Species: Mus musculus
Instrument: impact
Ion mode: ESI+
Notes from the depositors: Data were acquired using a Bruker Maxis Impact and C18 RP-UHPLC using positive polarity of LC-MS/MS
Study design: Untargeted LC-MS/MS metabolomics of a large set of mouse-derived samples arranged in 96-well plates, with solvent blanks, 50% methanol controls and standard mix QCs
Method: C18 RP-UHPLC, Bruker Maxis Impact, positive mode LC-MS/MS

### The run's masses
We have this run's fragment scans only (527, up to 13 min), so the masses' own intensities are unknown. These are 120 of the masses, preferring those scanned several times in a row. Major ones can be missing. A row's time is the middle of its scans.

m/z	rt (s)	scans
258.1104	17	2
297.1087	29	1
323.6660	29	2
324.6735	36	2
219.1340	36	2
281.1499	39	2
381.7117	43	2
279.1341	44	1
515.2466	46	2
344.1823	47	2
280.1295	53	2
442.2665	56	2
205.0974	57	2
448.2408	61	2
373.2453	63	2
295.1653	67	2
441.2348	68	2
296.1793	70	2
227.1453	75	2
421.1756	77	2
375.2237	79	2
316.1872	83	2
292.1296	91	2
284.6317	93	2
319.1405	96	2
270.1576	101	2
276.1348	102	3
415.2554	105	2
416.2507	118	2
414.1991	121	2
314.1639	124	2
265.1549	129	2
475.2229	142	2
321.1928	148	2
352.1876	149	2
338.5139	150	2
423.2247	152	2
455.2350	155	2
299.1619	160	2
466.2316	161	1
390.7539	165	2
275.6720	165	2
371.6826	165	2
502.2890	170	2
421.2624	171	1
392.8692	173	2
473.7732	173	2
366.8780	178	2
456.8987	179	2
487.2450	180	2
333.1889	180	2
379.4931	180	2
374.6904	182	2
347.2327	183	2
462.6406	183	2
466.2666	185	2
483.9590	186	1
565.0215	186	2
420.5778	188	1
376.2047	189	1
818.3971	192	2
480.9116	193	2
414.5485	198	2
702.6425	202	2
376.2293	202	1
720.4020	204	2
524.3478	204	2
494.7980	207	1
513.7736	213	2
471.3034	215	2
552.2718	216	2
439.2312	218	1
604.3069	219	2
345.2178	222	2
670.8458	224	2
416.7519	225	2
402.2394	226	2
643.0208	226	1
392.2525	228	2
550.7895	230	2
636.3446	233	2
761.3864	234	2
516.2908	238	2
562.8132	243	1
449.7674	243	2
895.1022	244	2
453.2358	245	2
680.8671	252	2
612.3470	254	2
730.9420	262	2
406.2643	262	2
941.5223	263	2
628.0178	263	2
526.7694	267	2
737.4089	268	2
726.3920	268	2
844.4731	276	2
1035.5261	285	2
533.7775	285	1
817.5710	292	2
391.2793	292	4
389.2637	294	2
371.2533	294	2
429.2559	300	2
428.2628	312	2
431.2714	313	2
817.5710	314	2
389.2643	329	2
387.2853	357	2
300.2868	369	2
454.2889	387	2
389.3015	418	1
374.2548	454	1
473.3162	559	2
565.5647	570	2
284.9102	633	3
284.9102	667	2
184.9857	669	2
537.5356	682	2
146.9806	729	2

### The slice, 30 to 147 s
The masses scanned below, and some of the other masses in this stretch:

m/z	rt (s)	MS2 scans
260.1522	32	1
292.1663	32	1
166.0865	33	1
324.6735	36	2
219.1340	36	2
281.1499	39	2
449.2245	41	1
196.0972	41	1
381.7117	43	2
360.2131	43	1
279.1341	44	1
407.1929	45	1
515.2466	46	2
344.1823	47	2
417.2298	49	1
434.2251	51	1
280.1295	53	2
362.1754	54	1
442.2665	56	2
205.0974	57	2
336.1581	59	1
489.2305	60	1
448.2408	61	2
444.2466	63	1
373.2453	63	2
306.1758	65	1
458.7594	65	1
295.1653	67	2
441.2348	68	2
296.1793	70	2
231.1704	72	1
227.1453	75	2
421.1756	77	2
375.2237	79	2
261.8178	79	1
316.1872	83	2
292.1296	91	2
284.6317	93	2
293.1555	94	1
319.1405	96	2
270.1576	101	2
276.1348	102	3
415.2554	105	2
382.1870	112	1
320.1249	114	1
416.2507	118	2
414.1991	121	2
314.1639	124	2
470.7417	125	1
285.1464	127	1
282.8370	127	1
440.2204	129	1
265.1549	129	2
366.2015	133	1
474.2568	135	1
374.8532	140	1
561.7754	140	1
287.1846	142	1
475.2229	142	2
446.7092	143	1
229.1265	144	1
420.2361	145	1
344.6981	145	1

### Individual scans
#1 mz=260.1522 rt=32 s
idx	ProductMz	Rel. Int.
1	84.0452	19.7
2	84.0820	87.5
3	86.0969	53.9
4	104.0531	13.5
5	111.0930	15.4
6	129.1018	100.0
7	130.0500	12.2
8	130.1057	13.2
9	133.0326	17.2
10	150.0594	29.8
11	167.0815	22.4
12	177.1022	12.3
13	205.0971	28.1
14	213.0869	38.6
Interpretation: Ion formula probably C12H22NO5+. The call may need more than this one scan. Some main peaks are unassigned, so the spectrum may be mixed.

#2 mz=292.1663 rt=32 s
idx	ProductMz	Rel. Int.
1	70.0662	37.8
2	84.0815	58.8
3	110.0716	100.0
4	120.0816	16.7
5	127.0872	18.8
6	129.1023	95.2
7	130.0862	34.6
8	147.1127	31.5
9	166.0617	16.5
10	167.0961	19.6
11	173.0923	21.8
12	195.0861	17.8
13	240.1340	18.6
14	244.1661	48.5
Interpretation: Low-mass fragments fit 84.0815 C5H10N+, 70.0662 C4H8N+. Possible markers: 84.0815 (lysine or pipecolate immonium), 70.0662 (proline immonium). Tentative formulas, best first: C15H22N3O3+ 0.41.

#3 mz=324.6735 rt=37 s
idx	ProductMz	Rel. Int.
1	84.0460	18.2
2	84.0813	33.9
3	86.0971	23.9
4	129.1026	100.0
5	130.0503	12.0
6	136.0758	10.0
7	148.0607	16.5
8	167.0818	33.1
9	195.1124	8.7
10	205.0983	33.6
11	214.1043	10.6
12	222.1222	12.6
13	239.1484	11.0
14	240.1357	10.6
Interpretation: Low-mass fragments fit 86.0971 C5H12N+, 84.0813 C5H10N+, 84.0460 C4H6NO+. Possible markers: 86.0971 (leucine or isoleucine immonium), 84.0813 (lysine or pipecolate immonium), 84.0460 (glutamate or glutamine fragment).

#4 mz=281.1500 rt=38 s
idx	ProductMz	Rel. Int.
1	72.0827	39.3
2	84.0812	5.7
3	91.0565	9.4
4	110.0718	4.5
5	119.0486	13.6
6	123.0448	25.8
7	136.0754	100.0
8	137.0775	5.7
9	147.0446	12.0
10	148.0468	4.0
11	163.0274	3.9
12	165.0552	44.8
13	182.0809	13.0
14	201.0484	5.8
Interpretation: Ion C14H21N2O4+, likely [M+H]+ of C14H20N2O4; structure open. (p = 0.99). Likely class: Carboxylic acids and derivatives.
Annotated peaks:
72.0827: C4H10N+
84.0812: C5H10N+
119.0486: C8H7O+
123.0448: C7H7O2+
136.0754: C8H10NO+
147.0446: C9H7O2+
165.0552: C9H9O3+
182.0809: C9H12NO3+ (loss of C5H9NO)

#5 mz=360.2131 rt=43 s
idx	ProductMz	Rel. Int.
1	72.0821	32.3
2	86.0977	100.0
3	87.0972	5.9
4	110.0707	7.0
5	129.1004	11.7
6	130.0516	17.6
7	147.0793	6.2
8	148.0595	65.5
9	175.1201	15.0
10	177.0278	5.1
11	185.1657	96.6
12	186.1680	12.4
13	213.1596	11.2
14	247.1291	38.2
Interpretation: Ion C16H30N3O6+, likely [M+H]+ of C16H29N3O6; structure open. (p = 0.96). Likely class: Polypeptides.
Ranked candidates for C16H29N3O6 [M+H]+:
Leu-Val-Glu, CC(C)CC(N)C(=O)NC(C(=O)NC(CCC(=O)O)C(=O)O)C(C)C: 18%
Ile-Val-Glu, CCC(C)C(N)C(=O)NC(C(=O)NC(CCC(=O)O)C(=O)O)C(C)C: 9%
Val-Leu-Glu, CC(C)CC(NC(=O)C(N)C(C)C)C(=O)NC(CCC(=O)O)C(=O)O: 4%
something else: 69%
Annotated peaks:
72.0821: C4H10N+
86.0977: C5H12N+
110.0707: C5H8N3+
130.0516: C5H8NO3+
148.0595: C5H10NO4+
185.1657: C10H21N2O+
213.1596: C11H21N2O2+
247.1291: C10H19N2O5+

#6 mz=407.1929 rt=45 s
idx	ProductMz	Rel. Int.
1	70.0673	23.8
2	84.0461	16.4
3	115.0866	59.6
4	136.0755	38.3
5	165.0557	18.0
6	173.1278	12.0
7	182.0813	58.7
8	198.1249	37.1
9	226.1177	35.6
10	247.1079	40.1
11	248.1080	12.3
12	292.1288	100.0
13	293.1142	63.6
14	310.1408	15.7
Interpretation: Likely Pro-Gln-Tyr, NC(=O)CCC(NC(=O)C1CCCN1)C(=O)NC(Cc1ccc(O)cc1)C(=O)O or a close isomer (C19H26N4O6, [M+H]+). (p = 0.79). Likely class: Polypeptides.
Annotated peaks:
84.0461: C4H6NO+
115.0866: C5H11N2O+
136.0755: C8H10NO+
165.0557: C9H9O3+
173.1278: C8H17N2O2+
182.0813: C9H12NO3+
198.1249: C9H16N3O2+
226.1177: C10H16N3O3+
247.1079: C13H15N2O3+
248.1080: C17H14NO+
292.1288: C14H18N3O4+
293.1142: C14H17N2O5+
310.1408: C14H20N3O5+ (loss of C5H7NO)

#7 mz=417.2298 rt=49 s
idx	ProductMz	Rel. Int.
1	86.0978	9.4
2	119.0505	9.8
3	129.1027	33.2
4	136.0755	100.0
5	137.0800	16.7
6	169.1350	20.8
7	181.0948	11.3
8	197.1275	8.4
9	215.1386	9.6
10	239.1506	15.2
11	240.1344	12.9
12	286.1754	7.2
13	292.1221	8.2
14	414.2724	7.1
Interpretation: Ion formula probably C18H33N4O7+. The call may need more than this one scan. (p = 0.53).
Annotated peaks:
86.0978: C5H12N+
119.0505: C8H7O+
136.0755: C8H10NO+
169.1350: C9H17N2O+
197.1275: C10H17N2O2+
215.1386: C10H19N2O3+
240.1344: C11H18N3O3+
286.1754: C13H24N3O4+

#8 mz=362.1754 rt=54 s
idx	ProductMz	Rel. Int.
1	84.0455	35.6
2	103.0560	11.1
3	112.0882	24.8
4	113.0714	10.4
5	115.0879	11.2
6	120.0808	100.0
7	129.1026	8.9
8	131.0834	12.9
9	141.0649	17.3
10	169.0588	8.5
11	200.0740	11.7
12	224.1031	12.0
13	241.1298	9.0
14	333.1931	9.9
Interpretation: Low-mass fragments fit 115.0879 C5H11N2O+, 84.0455 C4H6NO+. Possible markers: 84.0455 (glutamate or glutamine fragment). Tentative formulas, best first: C15H28N3O5S+ 0.09.

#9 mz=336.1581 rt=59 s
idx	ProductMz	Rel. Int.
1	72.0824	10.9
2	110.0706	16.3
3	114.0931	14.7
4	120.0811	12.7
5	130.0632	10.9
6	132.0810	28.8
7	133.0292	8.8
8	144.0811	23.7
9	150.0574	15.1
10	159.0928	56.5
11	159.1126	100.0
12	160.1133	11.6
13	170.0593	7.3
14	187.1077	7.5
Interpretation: Low-mass fragments fit 114.0931 C6H12NO+, 72.0824 C4H10N+. Tentative formulas, best first: C13H26N3O5S+ 0.16.

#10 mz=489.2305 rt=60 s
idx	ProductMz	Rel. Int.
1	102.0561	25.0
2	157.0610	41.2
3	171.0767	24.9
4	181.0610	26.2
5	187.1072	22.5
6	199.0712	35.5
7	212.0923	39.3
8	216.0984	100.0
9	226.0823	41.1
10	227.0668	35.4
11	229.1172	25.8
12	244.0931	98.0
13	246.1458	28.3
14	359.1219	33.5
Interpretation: [M+H]+ of C19H32N6O9; a weak lead is CCC(C)C(NC(=O)C(CC(N)=O)NC(=O)C(CCC(=O)O)NC(=O)C(N)CC(N)=O)C(=O)O or something close to it. (p = 0.52).
Ranked candidates for C19H32N6O9 [M+H]+:
CCC(C)C(NC(=O)C(CC(N)=O)NC(=O)C(CCC(=O)O)NC(=O)C(N)CC(N)=O)C(=O)O: 25%
CC(C)CC(NC(=O)C(CC(N)=O)NC(=O)C(CCC(=O)O)NC(=O)C(N)CC(N)=O)C(=O)O (in silico): 8%
something else: 67%
Annotated peaks:
102.0561: C4H8NO2+
157.0610: C6H9N2O3+
171.0767: C7H11N2O3+
181.0610: C8H9N2O3+
187.1072: C8H15N2O3+
216.0984: C8H14N3O4+
226.0823: C9H12N3O4+
244.0931: C9H14N3O5+
246.1458: C10H20N3O4+

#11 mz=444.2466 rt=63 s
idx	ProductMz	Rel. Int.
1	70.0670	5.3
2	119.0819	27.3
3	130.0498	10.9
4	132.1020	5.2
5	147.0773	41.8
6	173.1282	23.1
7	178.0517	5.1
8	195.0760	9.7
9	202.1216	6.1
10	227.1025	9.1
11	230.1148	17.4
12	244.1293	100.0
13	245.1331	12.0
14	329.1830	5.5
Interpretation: Ion formula probably C19H34N5O7+. (p = 0.57).
Annotated peaks:
70.0670: C4H8N+
119.0819: C4H11N2O2+
130.0498: C5H8NO3+
132.1020: C6H14NO2+
147.0773: C5H11N2O3+
173.1282: C8H17N2O2+
178.0517: C9H8NO3+
195.0760: C9H11N2O3+
227.1025: C10H15N2O4+
230.1148: C9H16N3O4+
244.1293: C10H18N3O4+
329.1830: C14H25N4O5+

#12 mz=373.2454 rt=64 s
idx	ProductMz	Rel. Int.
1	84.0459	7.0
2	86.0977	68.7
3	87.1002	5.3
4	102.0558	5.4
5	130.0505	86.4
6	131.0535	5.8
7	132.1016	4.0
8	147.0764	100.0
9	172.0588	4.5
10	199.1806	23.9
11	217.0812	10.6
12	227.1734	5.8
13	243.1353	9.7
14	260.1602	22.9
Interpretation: Ion C17H33N4O5+, likely [M+H]+ of C17H32N4O5; structure open. (p = 0.99). Likely class: Polypeptides.
Ranked candidates for C17H32N4O5 [M+H]+:
Leu-Leu-Gln, CC(C)CC(N)C(=O)NC(CC(C)C)C(=O)NC(CCC(N)=O)C(=O)O: 12%
Ile-Ile-Gln, CCC(C)C(N)C(=O)NC(C(=O)NC(CCC(N)=O)C(=O)O)C(C)CC: 9%
Leu-Ile-Gln, CCC(C)C(NC(=O)C(N)CC(C)C)C(=O)NC(CCC(N)=O)C(=O)O: 8%
Ile-Leu-Gln, CCC(C)C(N)C(=O)NC(CC(C)C)C(=O)NC(CCC(N)=O)C(=O)O: 7%
something else: 64%
Annotated peaks:
84.0459: C4H6NO+
86.0977: C5H12N+
102.0558: C4H8NO2+
130.0505: C5H8NO3+
147.0764: C5H11N2O3+
199.1806: C11H23N2O+
217.0812: C8H13N2O5+
227.1734: C12H23N2O2+
243.1353: C11H19N2O4+
260.1602: C11H22N3O4+

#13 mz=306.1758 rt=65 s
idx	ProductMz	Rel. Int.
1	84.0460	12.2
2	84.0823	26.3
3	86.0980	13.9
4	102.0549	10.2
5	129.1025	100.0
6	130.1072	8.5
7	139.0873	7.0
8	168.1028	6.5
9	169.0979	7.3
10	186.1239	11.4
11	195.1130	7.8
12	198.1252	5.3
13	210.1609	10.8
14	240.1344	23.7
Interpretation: Low-mass fragments fit 102.0549 C4H8NO2+, 86.0980 C5H12N+, 84.0823 C5H10N+, 84.0460 C4H6NO+. Possible markers: 84.0823 (lysine or pipecolate immonium).

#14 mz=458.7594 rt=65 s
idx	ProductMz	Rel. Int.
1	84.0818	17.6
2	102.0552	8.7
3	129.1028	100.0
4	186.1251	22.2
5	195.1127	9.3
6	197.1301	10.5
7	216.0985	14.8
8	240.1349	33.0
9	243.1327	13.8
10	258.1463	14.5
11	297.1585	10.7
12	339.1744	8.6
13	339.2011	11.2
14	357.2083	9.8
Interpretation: Low-mass fragments fit 102.0552 C4H8NO2+, 84.0818 C5H10N+. Possible markers: 84.0818 (lysine or pipecolate immonium).

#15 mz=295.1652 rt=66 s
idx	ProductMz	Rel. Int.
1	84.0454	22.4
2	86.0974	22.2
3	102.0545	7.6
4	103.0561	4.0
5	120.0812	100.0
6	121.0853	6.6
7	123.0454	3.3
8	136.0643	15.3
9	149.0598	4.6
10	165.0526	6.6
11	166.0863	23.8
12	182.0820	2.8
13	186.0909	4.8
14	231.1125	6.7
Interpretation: Ion C15H23N2O4+, likely [M+H]+ of C15H22N2O4; structure open. (p = 0.80). Likely class: Carboxylic acids and derivatives.
Ranked candidates for C15H22N2O4 [M+H]+:
H-Leu-Tyr-OH, CC(C)CC(N)C(=O)NC(Cc1ccc(O)cc1)C(=O)O: 12%
Ile-Tyr, CCC(C)C(N)C(=O)NC(Cc1ccc(O)cc1)C(=O)O: 3%
something else: 85%
Annotated peaks:
84.0454: C4H6NO+
86.0974: C5H12N+
102.0545: C4H8NO2+
149.0598: C9H9O2+
166.0863: C9H12NO2+
186.0909: C12H12NO+
231.1125: C13H15N2O2+

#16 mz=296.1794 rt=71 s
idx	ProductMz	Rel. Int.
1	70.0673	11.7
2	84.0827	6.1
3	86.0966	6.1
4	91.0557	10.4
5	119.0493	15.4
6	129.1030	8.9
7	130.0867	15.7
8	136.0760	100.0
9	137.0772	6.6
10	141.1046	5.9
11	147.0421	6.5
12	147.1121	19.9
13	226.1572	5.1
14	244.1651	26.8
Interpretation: Low-mass fragments fit 86.0966 C5H12N+, 84.0827 C5H10N+.

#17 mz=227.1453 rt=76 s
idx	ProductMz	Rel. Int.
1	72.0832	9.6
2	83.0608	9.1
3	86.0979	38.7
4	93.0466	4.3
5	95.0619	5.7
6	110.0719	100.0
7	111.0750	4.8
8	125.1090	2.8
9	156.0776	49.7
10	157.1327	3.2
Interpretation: Unknown.

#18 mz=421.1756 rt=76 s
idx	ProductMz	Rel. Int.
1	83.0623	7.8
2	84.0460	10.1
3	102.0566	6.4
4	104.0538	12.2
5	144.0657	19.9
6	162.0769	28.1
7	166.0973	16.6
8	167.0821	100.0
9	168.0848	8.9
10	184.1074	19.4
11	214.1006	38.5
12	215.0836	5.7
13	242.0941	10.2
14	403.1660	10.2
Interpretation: Ion C16H29N4O7S+, likely [M+H]+ of C16H28N4O7S; structure open. (p = 1.00).
Ranked candidates for C16H28N4O7S [M+H]+:
COC(=O)C(CCC(=O)O)NC(=O)C(CCSC)NC(=O)C(N)CCC(N)=O (in silico): 19%
something else: 81%
Annotated peaks:
83.0623: C4H7N2+
84.0460: C4H6NO+
102.0566: C4H8NO2+
104.0538: C4H10NS+
144.0657: C6H10NO3+
162.0769: C6H12NO4+
166.0973: C8H12N3O+
167.0821: C8H11N2O2+
184.1074: C8H14N3O2+
214.1006: C9H16N3OS+
403.1660: C16H27N4O6S+ (loss of H2O)

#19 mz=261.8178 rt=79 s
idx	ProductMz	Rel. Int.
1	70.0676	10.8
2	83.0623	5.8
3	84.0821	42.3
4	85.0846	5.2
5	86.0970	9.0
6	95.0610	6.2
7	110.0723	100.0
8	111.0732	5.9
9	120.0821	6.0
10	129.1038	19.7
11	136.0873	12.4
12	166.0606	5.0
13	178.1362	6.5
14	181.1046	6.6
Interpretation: Not annotated.

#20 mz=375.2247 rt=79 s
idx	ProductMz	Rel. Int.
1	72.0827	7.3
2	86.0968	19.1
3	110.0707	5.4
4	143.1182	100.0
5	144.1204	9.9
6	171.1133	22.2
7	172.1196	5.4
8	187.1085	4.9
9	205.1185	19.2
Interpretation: Ion C16H31N4O6+, likely [M+H]+ of C16H30N4O6; structure open. (p = 0.94). Likely class: Polypeptides.
Annotated peaks:
72.0827: C4H10N+
86.0968: C5H12N+
110.0707: C5H8N3+
143.1182: C7H15N2O+
171.1133: C8H15N2O2+
187.1085: C8H15N2O3+
205.1185: C8H17N2O4+

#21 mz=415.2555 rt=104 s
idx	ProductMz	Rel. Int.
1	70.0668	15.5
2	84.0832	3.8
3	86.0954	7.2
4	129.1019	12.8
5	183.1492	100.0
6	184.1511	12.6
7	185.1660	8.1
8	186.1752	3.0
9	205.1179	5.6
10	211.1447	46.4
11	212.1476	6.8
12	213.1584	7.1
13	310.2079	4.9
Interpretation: Ion C19H35N4O6+, likely [M+H]+ of C19H34N4O6; structure open. (p = 0.98). Likely class: Polypeptides.
Ranked candidates for C19H34N4O6 [M+H]+:
CCC(C)C(NC(=O)C1CCCN1)C(=O)NC(C(=O)NC(CO)C(=O)O)C(C)C (in silico): 12%
CC(C)CC(NC(=O)C1CCCN1)C(=O)NC(C(=O)NC(CO)C(=O)O)C(C)C (in silico): 5%
something else: 83%
Annotated peaks:
70.0668: C4H8N+
86.0954: C5H12N+
183.1492: C10H19N2O+
185.1660: C10H21N2O+
205.1179: C8H17N2O4+
211.1447: C11H19N2O2+
213.1584: C11H21N2O2+

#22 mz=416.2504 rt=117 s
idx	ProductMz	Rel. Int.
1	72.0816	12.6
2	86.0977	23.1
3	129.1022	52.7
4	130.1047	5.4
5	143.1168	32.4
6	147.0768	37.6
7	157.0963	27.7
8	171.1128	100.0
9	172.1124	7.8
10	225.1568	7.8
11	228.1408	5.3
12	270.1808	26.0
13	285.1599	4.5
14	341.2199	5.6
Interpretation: Ion C18H34N5O6+, likely [M+H]+ of C18H33N5O6; structure open. (p = 1.00). Likely class: Polypeptides.
Ranked candidates for C18H33N5O6 [M+H]+:
CCC(C)C(N)C(=O)NCC(=O)NC(C(=O)NC(C)C(=O)NCC(=O)O)C(C)C: 19%
CC(C)CC(N)C(=O)NCC(=O)NC(C(=O)NC(C)C(=O)NCC(=O)O)C(C)C (in silico): 16%
something else: 65%
Annotated peaks:
72.0816: C4H10N+
86.0977: C5H12N+
147.0768: C5H11N2O3+
157.0963: C7H13N2O2+
171.1128: C8H15N2O2+
172.1124: C12H14N+
225.1568: C7H21N4O4+
228.1408: C15H18NO+
285.1599: C17H21N2O2+
341.2199: C16H29N4O4+ (loss of C2H5NO2)

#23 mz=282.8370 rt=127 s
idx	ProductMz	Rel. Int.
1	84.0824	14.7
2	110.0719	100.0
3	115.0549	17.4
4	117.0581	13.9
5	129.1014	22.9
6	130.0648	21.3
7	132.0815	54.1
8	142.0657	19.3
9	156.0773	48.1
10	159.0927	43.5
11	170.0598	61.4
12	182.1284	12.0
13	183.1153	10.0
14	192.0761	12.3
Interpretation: Unassigned.

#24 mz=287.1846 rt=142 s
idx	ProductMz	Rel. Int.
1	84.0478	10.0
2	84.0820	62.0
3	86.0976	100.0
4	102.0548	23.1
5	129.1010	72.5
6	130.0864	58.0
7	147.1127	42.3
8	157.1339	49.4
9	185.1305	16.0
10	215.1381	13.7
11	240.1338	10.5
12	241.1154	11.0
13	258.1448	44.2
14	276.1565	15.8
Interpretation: Low-mass fragments fit 86.0976 C5H12N+, 84.0820 C5H10N+. Possible markers: 86.0976 (leucine or isoleucine immonium), 84.0820 (lysine or pipecolate immonium).

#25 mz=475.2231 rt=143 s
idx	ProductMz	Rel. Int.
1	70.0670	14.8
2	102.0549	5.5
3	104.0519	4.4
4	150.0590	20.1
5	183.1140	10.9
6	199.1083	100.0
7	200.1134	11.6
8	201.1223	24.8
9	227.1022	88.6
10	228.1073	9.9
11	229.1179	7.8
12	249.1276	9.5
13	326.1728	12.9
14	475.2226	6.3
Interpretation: Ion C20H35N4O7S+, likely [M+H]+ of C20H34N4O7S; structure open. (p = 1.00). Likely class: Polypeptides.
Ranked candidates for C20H34N4O7S [M+H]+:
CSCCC(NC(=O)C(NC(=O)C(CCC(=O)O)NC(=O)C1CCCN1)C(C)C)C(=O)O (in silico): 23%
something else: 77%
Annotated peaks:
70.0670: C4H8N+
102.0549: C4H8NO2+
104.0519: C4H10NS+
150.0590: C5H12NO2S+
183.1140: C9H15N2O2+
199.1083: C9H15N2O3+
201.1223: C9H17N2O3+
227.1022: C10H15N2O4+
229.1179: C10H17N2O4+
475.2226: precursor

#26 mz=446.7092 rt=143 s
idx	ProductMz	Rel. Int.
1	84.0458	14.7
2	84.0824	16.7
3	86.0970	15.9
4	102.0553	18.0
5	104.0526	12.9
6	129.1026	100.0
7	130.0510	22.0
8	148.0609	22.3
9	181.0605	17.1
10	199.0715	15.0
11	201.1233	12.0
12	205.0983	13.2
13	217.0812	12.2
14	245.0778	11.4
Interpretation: Low-mass fragments fit 102.0553 C4H8NO2+, 86.0970 C5H12N+, 84.0824 C5H10N+, 84.0458 C4H6NO+. Possible markers: 86.0970 (leucine or isoleucine immonium), 84.0824 (lysine or pipecolate immonium).

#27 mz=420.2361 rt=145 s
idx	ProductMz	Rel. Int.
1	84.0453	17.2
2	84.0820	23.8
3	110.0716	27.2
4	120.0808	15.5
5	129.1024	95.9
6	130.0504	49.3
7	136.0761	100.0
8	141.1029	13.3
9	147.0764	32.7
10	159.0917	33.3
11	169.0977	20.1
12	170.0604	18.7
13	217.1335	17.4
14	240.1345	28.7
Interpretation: Low-mass fragments fit 84.0820 C5H10N+, 84.0453 C4H6NO+. Possible markers: 84.0820 (lysine or pipecolate immonium), 84.0453 (glutamate or glutamine fragment).

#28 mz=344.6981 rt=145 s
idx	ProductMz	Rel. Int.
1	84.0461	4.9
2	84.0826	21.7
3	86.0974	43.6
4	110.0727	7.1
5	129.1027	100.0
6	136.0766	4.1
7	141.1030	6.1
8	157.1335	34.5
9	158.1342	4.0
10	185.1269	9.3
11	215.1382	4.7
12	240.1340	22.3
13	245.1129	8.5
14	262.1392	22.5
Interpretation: Low-mass fragments fit 86.0974 C5H12N+, 84.0826 C5H10N+. Possible markers: 86.0974 (leucine or isoleucine immonium), 84.0826 (lysine or pipecolate immonium).

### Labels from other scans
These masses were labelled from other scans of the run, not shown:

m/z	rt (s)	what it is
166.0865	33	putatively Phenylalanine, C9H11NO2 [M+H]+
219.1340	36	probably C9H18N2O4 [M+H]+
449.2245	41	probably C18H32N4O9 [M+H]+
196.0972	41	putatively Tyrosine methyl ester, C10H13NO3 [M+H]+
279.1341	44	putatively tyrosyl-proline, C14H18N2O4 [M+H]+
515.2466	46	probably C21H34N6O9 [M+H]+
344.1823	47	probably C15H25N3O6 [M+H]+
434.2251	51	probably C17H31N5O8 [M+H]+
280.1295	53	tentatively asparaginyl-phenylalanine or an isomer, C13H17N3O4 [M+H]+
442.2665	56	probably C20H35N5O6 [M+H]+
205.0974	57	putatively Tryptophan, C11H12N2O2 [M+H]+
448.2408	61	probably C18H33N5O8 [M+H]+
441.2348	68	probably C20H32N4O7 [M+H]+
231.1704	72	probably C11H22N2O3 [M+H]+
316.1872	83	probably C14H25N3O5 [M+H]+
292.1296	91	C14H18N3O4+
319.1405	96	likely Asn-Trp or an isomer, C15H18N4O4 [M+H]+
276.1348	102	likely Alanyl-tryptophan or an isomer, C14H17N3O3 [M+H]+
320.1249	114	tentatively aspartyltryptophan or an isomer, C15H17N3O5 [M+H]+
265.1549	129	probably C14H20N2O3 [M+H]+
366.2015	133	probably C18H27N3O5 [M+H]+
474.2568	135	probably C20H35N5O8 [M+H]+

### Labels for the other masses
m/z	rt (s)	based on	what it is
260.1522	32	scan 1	tentatively C12H22NO5+ (the spectrum may be mixed)
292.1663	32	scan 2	unlabelled
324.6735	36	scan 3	unlabelled
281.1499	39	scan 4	probably C14H20N2O4 [M+H]+
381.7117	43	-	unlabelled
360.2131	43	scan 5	probably C16H29N3O6 [M+H]+
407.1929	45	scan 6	likely Pro-Gln-Tyr or an isomer, C19H26N4O6 [M+H]+
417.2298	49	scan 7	tentatively C18H33N4O7+
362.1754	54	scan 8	unlabelled
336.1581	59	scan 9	unlabelled
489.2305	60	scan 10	tentatively CCC(C)C(NC(=O)C(CC(N)=O)NC(=O)C(CCC(=O)O)NC(=O)C(N)CC(N)=O)C(=O)O or an isomer, C19H32N6O9 [M+H]+
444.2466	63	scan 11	tentatively C19H34N5O7+
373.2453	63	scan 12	probably C17H32N4O5 [M+H]+
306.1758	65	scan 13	unlabelled
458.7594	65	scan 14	unlabelled
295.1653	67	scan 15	probably C15H22N2O4 [M+H]+
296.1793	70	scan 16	unlabelled
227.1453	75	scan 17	unlabelled
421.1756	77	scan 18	probably C16H28N4O7S [M+H]+
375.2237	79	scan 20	probably C16H30N4O6 [M+H]+
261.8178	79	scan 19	unlabelled
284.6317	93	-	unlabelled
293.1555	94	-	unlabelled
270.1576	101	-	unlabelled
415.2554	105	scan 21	probably C19H34N4O6 [M+H]+
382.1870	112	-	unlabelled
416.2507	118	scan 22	probably C18H33N5O6 [M+H]+
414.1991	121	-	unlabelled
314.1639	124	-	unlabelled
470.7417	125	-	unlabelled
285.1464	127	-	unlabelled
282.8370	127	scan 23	unlabelled
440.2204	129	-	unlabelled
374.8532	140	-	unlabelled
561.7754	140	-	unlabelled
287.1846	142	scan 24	unlabelled
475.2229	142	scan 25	probably C20H34N4O7S [M+H]+
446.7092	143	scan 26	unlabelled
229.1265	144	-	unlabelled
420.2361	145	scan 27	unlabelled
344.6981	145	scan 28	unlabelled